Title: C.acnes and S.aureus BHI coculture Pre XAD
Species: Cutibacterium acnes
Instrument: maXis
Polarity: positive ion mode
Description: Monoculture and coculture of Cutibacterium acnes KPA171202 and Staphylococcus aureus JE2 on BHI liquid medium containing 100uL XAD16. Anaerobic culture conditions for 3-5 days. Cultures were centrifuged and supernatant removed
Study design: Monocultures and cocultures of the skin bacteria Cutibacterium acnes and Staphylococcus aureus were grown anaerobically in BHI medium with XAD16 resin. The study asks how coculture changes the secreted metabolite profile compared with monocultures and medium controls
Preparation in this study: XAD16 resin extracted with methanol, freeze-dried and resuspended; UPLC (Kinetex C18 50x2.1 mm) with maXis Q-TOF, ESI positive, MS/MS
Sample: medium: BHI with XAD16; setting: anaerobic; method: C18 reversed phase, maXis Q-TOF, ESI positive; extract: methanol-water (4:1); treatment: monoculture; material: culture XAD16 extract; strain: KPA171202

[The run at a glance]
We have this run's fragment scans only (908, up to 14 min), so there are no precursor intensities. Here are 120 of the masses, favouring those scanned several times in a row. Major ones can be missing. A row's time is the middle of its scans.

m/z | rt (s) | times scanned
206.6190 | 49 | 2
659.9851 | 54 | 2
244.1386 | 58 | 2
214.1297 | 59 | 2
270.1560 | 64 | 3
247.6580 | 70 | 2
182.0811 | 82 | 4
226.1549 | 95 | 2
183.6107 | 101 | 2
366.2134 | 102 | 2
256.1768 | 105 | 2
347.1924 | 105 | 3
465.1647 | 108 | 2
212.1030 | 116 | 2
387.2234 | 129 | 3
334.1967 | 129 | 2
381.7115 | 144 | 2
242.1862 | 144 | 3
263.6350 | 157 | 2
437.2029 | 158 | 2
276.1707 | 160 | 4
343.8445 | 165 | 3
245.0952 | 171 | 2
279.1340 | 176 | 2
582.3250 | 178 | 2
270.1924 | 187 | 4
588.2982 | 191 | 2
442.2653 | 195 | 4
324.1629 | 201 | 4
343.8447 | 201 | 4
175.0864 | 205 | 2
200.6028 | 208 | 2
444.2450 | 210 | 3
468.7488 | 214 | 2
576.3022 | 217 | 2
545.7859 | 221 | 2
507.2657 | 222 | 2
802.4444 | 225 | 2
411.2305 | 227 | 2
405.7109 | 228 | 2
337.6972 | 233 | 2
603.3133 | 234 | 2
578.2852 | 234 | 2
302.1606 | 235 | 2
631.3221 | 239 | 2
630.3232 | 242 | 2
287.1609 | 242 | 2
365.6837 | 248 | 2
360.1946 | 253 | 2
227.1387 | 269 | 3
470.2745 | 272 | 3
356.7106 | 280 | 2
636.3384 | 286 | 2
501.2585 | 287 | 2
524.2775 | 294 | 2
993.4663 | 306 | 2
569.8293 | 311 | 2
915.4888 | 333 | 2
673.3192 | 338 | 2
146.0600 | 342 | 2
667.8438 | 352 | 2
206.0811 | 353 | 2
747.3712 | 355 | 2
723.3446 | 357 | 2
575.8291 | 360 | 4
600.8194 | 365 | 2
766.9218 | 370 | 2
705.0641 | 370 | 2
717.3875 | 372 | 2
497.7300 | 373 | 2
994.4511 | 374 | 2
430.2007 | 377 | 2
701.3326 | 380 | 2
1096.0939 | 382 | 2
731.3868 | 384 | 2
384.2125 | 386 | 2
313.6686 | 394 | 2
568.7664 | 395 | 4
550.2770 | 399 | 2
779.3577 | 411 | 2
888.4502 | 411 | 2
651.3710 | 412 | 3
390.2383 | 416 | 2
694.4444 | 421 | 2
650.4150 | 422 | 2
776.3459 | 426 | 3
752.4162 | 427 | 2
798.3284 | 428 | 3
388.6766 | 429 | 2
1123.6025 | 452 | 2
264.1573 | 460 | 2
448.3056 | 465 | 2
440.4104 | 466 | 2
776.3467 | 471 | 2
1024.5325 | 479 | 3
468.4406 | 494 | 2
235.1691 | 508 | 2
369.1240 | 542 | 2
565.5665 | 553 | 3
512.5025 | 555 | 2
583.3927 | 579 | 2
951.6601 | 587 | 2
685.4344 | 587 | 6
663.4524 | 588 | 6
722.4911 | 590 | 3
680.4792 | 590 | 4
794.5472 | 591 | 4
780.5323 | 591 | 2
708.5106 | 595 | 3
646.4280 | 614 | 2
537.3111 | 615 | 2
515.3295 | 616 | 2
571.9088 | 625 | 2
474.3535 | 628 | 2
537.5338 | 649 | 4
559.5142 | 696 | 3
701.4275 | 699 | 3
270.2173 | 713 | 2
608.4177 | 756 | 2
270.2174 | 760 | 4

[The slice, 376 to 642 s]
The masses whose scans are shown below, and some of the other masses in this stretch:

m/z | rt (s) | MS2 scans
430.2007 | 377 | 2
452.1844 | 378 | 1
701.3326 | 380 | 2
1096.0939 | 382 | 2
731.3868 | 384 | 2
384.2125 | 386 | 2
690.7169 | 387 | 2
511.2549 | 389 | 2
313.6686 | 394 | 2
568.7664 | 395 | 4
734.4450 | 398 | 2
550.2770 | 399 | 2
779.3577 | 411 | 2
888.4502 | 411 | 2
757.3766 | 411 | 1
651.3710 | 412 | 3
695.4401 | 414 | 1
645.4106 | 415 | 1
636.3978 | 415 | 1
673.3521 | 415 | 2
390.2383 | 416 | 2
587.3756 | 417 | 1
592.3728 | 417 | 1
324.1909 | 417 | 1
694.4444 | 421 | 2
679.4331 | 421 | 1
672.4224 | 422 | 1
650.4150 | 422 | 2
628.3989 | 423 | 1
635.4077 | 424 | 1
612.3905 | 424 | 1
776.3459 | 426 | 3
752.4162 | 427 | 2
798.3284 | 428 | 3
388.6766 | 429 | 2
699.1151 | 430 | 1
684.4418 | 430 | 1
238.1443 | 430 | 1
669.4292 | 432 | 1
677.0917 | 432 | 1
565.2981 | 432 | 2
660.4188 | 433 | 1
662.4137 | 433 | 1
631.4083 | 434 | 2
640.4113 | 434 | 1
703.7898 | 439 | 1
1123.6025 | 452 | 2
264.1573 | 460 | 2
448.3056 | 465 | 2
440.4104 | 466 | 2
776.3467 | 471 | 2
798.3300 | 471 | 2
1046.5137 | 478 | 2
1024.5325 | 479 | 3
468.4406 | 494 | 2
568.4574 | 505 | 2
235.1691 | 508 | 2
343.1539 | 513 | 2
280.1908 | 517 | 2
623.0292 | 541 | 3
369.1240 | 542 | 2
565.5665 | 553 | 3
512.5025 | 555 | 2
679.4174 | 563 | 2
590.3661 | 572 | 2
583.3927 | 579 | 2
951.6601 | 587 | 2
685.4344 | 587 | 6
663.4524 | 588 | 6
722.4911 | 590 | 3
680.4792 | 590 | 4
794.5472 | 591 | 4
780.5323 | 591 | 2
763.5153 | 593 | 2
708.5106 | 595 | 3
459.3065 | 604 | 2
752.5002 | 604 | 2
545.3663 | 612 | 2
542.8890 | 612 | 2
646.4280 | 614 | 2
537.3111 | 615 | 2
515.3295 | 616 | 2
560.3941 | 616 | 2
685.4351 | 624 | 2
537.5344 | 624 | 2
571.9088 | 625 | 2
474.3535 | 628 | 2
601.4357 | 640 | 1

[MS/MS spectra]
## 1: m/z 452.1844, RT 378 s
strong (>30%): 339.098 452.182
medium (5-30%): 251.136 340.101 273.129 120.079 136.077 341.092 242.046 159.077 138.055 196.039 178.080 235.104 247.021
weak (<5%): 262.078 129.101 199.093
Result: Ion formula probably C19H31N3NaO6S+. A better scan would help confirm this.
Peak formulas, by exact mass:
- 452.182 = C19H31N3NaO6S+ (precursor)
- 339.098 = C13H20N2NaO5S+
- 273.129 = C15H22NaOS+
- 251.136 = C11H20N2NaO3+
- 235.104 = C10H16N2NaO3+
- 199.093 = C5H15N2O6+
- 138.055 = C7H8NO2+
- 136.077 = C8H10NO+
- 120.079 = C6H11NNa+

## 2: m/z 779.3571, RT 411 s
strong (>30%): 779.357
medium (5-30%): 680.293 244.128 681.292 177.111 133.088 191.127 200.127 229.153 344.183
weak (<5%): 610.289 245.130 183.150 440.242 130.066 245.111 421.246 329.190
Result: Ion formula probably C37H52N6NaO11+. Another ion of the same compound would help confirm this.
Peak formulas, by exact mass:
- 779.357 = C37H52N6NaO11+ (precursor)
- 229.153 = C9H22N2NaO3+
- 200.127 = C10H18NO3+
- 183.150 = C10H19N2O+

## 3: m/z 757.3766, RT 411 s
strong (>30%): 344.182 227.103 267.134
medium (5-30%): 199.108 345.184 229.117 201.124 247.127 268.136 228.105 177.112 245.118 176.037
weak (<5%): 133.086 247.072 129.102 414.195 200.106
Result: Ion formula probably C37H53N6O11+.
Peak formulas, by exact mass:
- 344.182 = C15H26N3O6+
- 245.118 = C15H17O3+
- 229.117 = C10H17N2O4+
- 201.124 = C9H17N2O3+
- 199.108 = C9H15N2O3+
- 129.102 = C6H13N2O+

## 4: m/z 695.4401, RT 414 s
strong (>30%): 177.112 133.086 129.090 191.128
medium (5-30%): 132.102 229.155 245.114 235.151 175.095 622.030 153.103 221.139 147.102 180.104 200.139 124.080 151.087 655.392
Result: Low-mass fragments fit 153.103 C8H13N2O+, 133.086 C6H13O3+.

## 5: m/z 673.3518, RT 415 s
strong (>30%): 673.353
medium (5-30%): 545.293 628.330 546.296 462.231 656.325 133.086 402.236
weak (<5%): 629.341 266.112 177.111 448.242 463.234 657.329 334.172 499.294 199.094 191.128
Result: Ion C31H50N6NaO9+, likely [M+Na]+ of C31H50N6O9; structure open.
Peak formulas, by exact mass:
- 673.353 = C31H50N6NaO9+ (precursor)
- 656.325 = C31H47N5NaO9+ loss of NH3
- 629.341 = C30H48N5NaO8+•
- 628.330 = C30H47N5NaO8+ loss of CH3NO
- 462.231 = C20H33N5NaO6+

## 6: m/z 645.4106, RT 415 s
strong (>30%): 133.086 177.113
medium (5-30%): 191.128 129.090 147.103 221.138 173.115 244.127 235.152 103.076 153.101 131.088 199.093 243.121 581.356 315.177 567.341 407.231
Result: Low-mass fragments fit 133.086 C6H13O3+, 103.076 C5H11O2+.

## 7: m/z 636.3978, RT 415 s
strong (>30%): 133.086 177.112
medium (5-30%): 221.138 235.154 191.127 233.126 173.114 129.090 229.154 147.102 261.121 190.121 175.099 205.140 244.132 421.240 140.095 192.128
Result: Low-mass fragments fit 147.102 C7H15O3+.

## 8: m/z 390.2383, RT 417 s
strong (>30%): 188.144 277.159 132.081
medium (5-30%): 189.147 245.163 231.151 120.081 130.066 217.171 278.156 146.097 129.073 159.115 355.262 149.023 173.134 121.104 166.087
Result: Ion formula probably C21H32N3O4+.
Peak formulas, by exact mass:
- 277.159 = C20H21O+
- 217.171 = C14H21N2+
- 188.144 = C13H18N+
- 166.087 = C9H12NO2+
- 149.023 = C8H5O3+
- 146.097 = C10H12N+
- 132.081 = C9H10N+
- 130.066 = C9H8N+
- 120.081 = C8H10N+

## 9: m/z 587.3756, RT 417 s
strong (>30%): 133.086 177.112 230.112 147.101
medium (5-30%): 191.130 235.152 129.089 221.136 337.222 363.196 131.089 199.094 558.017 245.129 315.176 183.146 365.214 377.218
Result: No annotation.

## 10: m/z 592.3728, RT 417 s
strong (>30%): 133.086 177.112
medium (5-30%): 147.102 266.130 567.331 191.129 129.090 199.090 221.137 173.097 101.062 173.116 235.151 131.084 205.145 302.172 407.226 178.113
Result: Low-mass fragments fit 133.086 C6H13O3+.

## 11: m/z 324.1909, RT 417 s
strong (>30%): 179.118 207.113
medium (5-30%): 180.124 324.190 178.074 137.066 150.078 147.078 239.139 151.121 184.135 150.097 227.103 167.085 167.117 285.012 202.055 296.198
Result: Ion formula probably C16H26N3O4+.
Peak formulas, by exact mass:
- 324.190 = C16H26N3O4+ (precursor)
- 296.198 = C15H26N3O3+ loss of CO
- 239.139 = C12H19N2O3+ loss of C4H7NO
- 227.103 = C10H15N2O4+ loss of C6H11N
- 207.113 = C11H15N2O2+
- 179.118 = C10H15N2O+
- 178.074 = C9H10N2O2+•
- 167.117 = C9H15N2O+
- 167.085 = C13H11+

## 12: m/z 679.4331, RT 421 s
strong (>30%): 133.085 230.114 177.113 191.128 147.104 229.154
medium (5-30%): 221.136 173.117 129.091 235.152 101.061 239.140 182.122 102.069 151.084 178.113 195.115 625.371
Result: No confident match or formula.

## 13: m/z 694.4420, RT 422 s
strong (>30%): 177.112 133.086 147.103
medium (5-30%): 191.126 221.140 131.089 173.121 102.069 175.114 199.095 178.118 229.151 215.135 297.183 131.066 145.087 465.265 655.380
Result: Low-mass fragments fit 145.087 C7H13O3+, 133.086 C6H13O3+.

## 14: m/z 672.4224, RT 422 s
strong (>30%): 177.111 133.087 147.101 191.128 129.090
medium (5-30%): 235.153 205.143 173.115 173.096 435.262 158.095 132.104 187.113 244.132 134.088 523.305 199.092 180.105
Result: Low-mass fragments fit 133.087 C6H13O3+.

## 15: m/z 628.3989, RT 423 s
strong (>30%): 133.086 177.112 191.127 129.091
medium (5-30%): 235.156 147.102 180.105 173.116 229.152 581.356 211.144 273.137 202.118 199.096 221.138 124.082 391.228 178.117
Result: Low-mass fragments fit 147.102 C7H15O3+.

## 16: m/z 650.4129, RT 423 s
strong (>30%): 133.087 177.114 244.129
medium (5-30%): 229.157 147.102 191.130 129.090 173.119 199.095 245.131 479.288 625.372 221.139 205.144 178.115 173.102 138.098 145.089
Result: Low-mass fragments fit 147.102 C7H15O3+, 133.087 C6H13O3+.

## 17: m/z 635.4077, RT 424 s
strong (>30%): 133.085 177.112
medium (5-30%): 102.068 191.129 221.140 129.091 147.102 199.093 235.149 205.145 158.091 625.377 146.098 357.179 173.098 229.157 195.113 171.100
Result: Low-mass fragments fit 147.102 C7H15O3+.

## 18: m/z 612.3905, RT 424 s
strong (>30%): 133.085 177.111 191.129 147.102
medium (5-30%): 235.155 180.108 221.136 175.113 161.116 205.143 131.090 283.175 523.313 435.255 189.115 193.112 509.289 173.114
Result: Low-mass fragments fit 147.102 C7H15O3+.

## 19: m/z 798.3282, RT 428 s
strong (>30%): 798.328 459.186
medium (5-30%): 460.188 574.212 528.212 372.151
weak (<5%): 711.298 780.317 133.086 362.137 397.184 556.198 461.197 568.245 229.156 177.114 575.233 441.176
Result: Ion C35H49N7NaO13+, likely [M+Na]+ of C35H49N7O13; structure open. Likely class: Polypeptides. Another ion of the same compound would help confirm this.
Peak formulas, by exact mass:
- 798.328 = C35H49N7NaO13+ (precursor)
- 780.317 = C35H47N7NaO12+ loss of H2O
- 133.086 = C6H13O3+

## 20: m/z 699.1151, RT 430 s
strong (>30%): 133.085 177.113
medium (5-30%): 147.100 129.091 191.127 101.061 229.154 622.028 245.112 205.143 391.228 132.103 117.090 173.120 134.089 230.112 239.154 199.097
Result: Low-mass fragments fit 101.061 C5H9O2+.

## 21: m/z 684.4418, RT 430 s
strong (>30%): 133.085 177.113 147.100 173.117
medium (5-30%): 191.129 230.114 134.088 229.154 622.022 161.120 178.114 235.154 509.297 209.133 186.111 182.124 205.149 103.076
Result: Low-mass fragments fit 103.076 C5H11O2+.

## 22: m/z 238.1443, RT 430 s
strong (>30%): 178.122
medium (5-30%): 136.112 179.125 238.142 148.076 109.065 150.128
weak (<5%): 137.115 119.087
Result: Ion C13H20NO3+, likely [M+H]+ of C13H19NO3; structure open.
Peak formulas, by exact mass:
- 238.142 = C13H20NO3+ (precursor)
- 178.122 = C11H16NO+ loss of C2H4O2
- 150.128 = C10H16N+ loss of C3H4O3
- 148.076 = C9H10NO+ loss of C4H10O2
- 136.112 = C9H14N+
- 109.065 = C7H9O+

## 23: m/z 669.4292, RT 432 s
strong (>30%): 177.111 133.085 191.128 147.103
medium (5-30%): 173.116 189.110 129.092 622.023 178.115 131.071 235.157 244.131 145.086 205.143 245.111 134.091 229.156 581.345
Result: Low-mass fragments fit 131.071 C6H11O3+, 129.092 C7H13O2+.

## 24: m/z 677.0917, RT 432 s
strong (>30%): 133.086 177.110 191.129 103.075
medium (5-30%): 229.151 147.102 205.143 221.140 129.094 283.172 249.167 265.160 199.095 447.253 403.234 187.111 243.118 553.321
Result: Low-mass fragments fit 147.102 C7H15O3+.

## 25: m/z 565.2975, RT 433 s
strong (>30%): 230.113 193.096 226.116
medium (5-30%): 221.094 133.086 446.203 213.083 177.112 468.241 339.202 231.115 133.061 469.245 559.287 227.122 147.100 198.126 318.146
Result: Low-mass fragments fit 133.086 C6H13O3+.

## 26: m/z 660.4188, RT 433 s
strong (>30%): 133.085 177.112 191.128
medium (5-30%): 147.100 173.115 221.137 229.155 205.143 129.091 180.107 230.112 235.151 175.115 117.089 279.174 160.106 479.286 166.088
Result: Unknown.

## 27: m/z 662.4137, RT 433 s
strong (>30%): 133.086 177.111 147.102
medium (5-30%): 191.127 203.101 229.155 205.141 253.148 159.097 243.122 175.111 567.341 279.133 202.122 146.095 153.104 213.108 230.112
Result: Low-mass fragments fit 147.102 C7H15O3+.

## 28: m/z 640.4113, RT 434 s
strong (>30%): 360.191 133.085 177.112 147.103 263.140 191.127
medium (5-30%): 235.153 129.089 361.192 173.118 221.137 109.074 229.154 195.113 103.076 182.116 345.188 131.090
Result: Low-mass fragments fit 173.118 C9H17O3+, 103.076 C5H11O2+.

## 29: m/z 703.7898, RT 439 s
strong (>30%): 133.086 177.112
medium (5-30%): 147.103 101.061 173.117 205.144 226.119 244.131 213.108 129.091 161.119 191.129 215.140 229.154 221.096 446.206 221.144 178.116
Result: Low-mass fragments fit 133.086 C6H13O3+.

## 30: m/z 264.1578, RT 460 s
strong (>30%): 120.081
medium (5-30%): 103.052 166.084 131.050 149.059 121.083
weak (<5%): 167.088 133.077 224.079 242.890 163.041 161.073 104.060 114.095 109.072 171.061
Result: Ion formula probably C15H22NO3+. This spectrum alone may not be enough to confirm it.
Structure candidates for C15H21NO3 [M+H]+, most likely first:
- Phe-C6:0, CCCCCC(=O)NC(Cc1ccccc1)C(=O)O (15%)
- 2-(4-methylpentanoylamino)-3-phenylpropanoic acid, CC(C)CCC(=O)NC(Cc1ccccc1)C(=O)O (4%)
- none of these (81%)
Peak formulas, by exact mass:
- 149.059 = C9H9O2+
- 120.081 = C8H10N+

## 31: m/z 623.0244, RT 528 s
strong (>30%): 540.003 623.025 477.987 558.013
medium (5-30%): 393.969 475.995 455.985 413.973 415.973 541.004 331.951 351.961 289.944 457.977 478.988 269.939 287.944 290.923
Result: Likely inorganic or metal-containing ion.

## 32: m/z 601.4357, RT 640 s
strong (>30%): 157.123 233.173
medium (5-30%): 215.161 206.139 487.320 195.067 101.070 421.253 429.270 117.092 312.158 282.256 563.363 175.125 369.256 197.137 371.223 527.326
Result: Low-mass fragments fit 117.092 C6H13O2+, 101.070 C4H9N2O+.

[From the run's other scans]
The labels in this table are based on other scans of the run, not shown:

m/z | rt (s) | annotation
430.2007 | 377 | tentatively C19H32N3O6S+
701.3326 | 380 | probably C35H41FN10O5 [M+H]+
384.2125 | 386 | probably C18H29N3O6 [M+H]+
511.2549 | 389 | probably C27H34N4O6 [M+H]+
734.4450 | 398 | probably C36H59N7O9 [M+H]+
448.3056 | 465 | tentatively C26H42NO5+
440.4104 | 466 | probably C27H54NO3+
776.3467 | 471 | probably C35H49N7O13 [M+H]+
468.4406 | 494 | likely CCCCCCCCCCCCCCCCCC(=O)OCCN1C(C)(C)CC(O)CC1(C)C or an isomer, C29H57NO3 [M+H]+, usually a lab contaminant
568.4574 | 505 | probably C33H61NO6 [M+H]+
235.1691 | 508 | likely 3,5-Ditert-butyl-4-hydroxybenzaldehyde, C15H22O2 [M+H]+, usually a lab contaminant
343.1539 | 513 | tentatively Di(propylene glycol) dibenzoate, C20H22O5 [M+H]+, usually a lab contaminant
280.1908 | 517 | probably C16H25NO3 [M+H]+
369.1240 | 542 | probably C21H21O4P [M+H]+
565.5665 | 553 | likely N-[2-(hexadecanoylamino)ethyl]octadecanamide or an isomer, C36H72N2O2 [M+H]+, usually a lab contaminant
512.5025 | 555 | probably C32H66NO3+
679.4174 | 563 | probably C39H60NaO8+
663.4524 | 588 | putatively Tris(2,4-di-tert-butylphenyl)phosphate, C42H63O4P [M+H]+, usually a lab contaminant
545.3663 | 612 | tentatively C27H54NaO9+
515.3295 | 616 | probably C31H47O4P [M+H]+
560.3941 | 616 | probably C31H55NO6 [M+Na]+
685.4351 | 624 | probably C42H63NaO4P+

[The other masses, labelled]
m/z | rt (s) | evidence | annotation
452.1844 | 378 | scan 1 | tentatively C19H31N3NaO6S+
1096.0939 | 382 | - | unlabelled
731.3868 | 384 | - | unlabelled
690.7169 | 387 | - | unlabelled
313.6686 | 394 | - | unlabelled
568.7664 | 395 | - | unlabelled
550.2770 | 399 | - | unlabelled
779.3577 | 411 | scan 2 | tentatively C37H52N6NaO11+
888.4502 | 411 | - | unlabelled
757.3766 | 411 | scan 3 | tentatively C37H53N6O11+
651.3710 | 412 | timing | probably [M+H]+ of the molecule that gives 673.3521 (C31H50N6O9)
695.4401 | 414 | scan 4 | unlabelled
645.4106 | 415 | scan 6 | unlabelled
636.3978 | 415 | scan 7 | unlabelled
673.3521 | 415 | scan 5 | probably C31H50N6O9 [M+Na]+
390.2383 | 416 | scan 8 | tentatively C21H32N3O4+
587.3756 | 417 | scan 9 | unlabelled
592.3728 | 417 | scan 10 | unlabelled
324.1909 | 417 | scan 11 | tentatively C16H26N3O4+
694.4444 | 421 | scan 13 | unlabelled
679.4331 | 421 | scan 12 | unlabelled
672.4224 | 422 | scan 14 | unlabelled
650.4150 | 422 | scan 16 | unlabelled
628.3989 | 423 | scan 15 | unlabelled
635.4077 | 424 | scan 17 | unlabelled
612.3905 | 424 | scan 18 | unlabelled
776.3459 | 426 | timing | probably [M+H]+ of the molecule that gives 798.3284 (C35H49N7O13)
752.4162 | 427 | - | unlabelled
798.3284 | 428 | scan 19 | probably C35H49N7O13 [M+Na]+
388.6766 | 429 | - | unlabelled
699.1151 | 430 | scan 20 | unlabelled
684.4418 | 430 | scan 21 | unlabelled
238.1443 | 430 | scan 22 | probably C13H19NO3 [M+H]+
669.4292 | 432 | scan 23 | unlabelled
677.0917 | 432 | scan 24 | unlabelled
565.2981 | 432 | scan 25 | unlabelled
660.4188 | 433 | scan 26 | unlabelled
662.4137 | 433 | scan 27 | unlabelled
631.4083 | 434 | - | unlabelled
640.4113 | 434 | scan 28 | unlabelled
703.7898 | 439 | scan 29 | unlabelled
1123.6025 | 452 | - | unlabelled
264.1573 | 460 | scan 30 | tentatively C15H22NO3+
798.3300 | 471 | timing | probably [M+Na]+ of the molecule that gives 776.3467 (C35H49N7O13)
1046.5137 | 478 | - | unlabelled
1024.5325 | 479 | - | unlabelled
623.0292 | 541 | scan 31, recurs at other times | probably an inorganic or metal-containing ion (perhaps background, or a peak's tail)
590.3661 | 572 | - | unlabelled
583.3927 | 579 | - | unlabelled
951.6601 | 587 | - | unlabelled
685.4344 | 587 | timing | probably [M+Na]+ of the molecule that gives 663.4524 (putatively Tris(2,4-di-tert-butylphenyl)phosphate), usually a lab contaminant
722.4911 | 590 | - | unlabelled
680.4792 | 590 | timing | probably [M+NH4]+ of the molecule that gives 663.4524 (putatively Tris(2,4-di-tert-butylphenyl)phosphate), usually a lab contaminant
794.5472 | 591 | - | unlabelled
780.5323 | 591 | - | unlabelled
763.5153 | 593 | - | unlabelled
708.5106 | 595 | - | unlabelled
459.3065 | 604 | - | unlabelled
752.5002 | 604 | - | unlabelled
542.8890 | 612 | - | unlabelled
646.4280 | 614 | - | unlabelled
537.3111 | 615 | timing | probably [M+Na]+ of the molecule that gives 515.3295 (C31H47O4P)
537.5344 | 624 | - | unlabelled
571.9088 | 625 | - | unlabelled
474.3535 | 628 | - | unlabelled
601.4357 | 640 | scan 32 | unlabelled

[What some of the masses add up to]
- At 415 s, 2 masses probably come from one molecule, C31H50N6O9: 673.3521 [M+Na]+ and 651.3710 [M+H]+.
- At 428 s, 2 masses probably come from one molecule, C35H49N7O13: 798.3284 [M+Na]+ and 776.3459 [M+H]+.
- At 471 s, 2 masses probably come from one molecule, C35H49N7O13: 776.3467 [M+H]+ and 798.3300 [M+Na]+.
- At 588 s, 3 masses probably come from one molecule, putatively Tris(2,4-di-tert-butylphenyl)phosphate (C42H63O4P), usually a lab contaminant: 663.4524 [M+H]+, 685.4344 [M+Na]+ and 680.4792 [M+NH4]+.
- At 616 s, 2 masses probably come from one molecule, C31H47O4P: 515.3295 [M+H]+ and 537.3111 [M+Na]+.